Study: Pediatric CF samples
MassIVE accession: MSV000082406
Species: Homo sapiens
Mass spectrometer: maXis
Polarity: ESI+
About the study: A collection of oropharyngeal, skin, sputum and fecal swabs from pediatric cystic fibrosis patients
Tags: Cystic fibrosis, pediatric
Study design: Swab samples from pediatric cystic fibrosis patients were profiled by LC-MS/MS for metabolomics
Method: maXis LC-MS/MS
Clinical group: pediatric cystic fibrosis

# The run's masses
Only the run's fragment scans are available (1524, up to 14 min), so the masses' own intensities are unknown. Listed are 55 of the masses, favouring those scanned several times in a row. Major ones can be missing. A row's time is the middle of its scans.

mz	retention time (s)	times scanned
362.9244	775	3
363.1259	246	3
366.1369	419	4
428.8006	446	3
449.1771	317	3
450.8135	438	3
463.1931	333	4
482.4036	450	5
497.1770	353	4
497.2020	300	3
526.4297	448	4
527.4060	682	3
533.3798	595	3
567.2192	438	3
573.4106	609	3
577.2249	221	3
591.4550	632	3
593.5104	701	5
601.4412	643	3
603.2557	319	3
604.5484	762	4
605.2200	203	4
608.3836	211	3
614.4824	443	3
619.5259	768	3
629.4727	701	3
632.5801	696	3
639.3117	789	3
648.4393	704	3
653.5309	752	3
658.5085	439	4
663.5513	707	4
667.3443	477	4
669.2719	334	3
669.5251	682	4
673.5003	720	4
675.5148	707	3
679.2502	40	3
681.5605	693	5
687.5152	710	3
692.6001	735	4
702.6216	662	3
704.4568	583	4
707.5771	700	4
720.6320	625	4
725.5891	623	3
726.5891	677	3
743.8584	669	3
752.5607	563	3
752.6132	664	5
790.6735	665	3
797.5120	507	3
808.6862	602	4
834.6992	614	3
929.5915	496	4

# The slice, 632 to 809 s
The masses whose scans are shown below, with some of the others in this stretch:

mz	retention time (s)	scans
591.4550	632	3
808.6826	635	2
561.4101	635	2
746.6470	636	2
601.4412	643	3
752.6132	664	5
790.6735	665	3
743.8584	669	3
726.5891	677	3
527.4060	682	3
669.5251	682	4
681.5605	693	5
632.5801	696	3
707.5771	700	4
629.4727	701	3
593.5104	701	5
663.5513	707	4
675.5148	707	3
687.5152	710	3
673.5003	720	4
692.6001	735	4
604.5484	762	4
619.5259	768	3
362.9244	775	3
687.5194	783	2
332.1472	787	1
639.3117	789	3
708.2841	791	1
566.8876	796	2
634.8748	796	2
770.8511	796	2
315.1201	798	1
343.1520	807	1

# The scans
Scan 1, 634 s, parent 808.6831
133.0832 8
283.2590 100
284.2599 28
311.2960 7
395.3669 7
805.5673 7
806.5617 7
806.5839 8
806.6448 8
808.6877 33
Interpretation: Ion formula probably C45H94NO10+. A better scan would help confirm this. Some main peaks are unassigned, so the spectrum may be mixed.

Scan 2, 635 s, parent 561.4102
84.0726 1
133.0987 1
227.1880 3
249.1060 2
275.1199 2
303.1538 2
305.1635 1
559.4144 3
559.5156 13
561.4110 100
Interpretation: Ion formula probably C34H57O6+. A better scan would help confirm this.

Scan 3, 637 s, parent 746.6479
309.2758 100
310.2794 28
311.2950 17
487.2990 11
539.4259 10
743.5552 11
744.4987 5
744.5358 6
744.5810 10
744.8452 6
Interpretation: Ion formula probably C43H88NO8+. Another ion of the same compound would help confirm this.

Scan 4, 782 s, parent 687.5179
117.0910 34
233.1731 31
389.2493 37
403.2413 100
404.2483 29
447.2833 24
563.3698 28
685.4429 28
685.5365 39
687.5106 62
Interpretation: Fragments with one fitting formula: 117.0910 C6H13O2+.

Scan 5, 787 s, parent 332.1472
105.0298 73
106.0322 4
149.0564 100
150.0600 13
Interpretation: Ion formula probably C18H22NO5+. A better scan would help confirm this. Some main peaks are unassigned, so the spectrum may be mixed.

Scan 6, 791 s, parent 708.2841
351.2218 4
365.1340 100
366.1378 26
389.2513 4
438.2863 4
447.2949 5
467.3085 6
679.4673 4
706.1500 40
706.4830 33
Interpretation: Ion formula probably C40H44NaO10+. What was isolated is the M+1 isotope of that ion. Confidence 0.64.

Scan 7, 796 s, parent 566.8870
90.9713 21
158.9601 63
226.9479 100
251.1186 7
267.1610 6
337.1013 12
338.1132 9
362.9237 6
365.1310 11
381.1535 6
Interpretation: Reads as salt cluster ion. Confidence 0.53.

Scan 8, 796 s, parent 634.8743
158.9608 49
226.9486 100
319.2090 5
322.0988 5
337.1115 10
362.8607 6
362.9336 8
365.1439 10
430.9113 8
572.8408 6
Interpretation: Reads as salt cluster ion. A better scan would help confirm this. Confidence 0.78.

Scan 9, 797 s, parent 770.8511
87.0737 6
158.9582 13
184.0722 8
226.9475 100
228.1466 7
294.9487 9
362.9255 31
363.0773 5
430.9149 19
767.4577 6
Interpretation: Reads as salt cluster ion. A better scan would help confirm this. Confidence 0.88.

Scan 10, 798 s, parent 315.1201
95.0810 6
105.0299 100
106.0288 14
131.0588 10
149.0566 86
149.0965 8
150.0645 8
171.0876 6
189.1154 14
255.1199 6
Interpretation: The ion is C18H19O5+. Some main peaks are unassigned, so the spectrum may be mixed.

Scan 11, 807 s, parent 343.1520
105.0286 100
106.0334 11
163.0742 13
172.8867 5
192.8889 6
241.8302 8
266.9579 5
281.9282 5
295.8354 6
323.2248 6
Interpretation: The ion is C20H23O5+. A better scan would help confirm this. Some main peaks are unassigned, so the spectrum may be mixed.

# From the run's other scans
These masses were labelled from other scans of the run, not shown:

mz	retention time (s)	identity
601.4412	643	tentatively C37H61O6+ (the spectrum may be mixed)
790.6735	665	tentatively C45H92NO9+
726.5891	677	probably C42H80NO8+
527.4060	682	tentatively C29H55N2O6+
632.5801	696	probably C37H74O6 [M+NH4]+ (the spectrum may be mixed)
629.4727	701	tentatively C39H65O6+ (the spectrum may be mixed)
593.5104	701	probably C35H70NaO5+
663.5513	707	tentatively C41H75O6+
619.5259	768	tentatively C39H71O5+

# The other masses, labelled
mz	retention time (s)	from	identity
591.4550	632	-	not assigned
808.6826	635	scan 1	tentatively C45H94NO10+ (the spectrum may be mixed)
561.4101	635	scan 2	tentatively C34H57O6+
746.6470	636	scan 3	tentatively C43H88NO8+
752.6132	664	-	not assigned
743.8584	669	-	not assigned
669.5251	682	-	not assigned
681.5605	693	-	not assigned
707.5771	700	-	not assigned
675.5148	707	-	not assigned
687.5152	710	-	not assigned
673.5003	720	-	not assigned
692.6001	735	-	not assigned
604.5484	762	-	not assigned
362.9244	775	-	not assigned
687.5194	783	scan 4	not assigned
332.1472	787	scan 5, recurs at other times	tentatively C18H22NO5+ (the spectrum may be mixed) (perhaps background, or a peak's tail)
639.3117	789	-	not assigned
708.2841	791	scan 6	perhaps an isotope peak of C40H44NaO10+
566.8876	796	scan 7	probably a salt cluster ion
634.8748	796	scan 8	probably a salt cluster ion
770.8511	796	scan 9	probably a salt cluster ion
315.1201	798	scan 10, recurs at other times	probably C18H19O5+ (the spectrum may be mixed) (perhaps background, or a peak's tail)
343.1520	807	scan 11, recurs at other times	probably C20H23O5+ (the spectrum may be mixed) (perhaps background, or a peak's tail)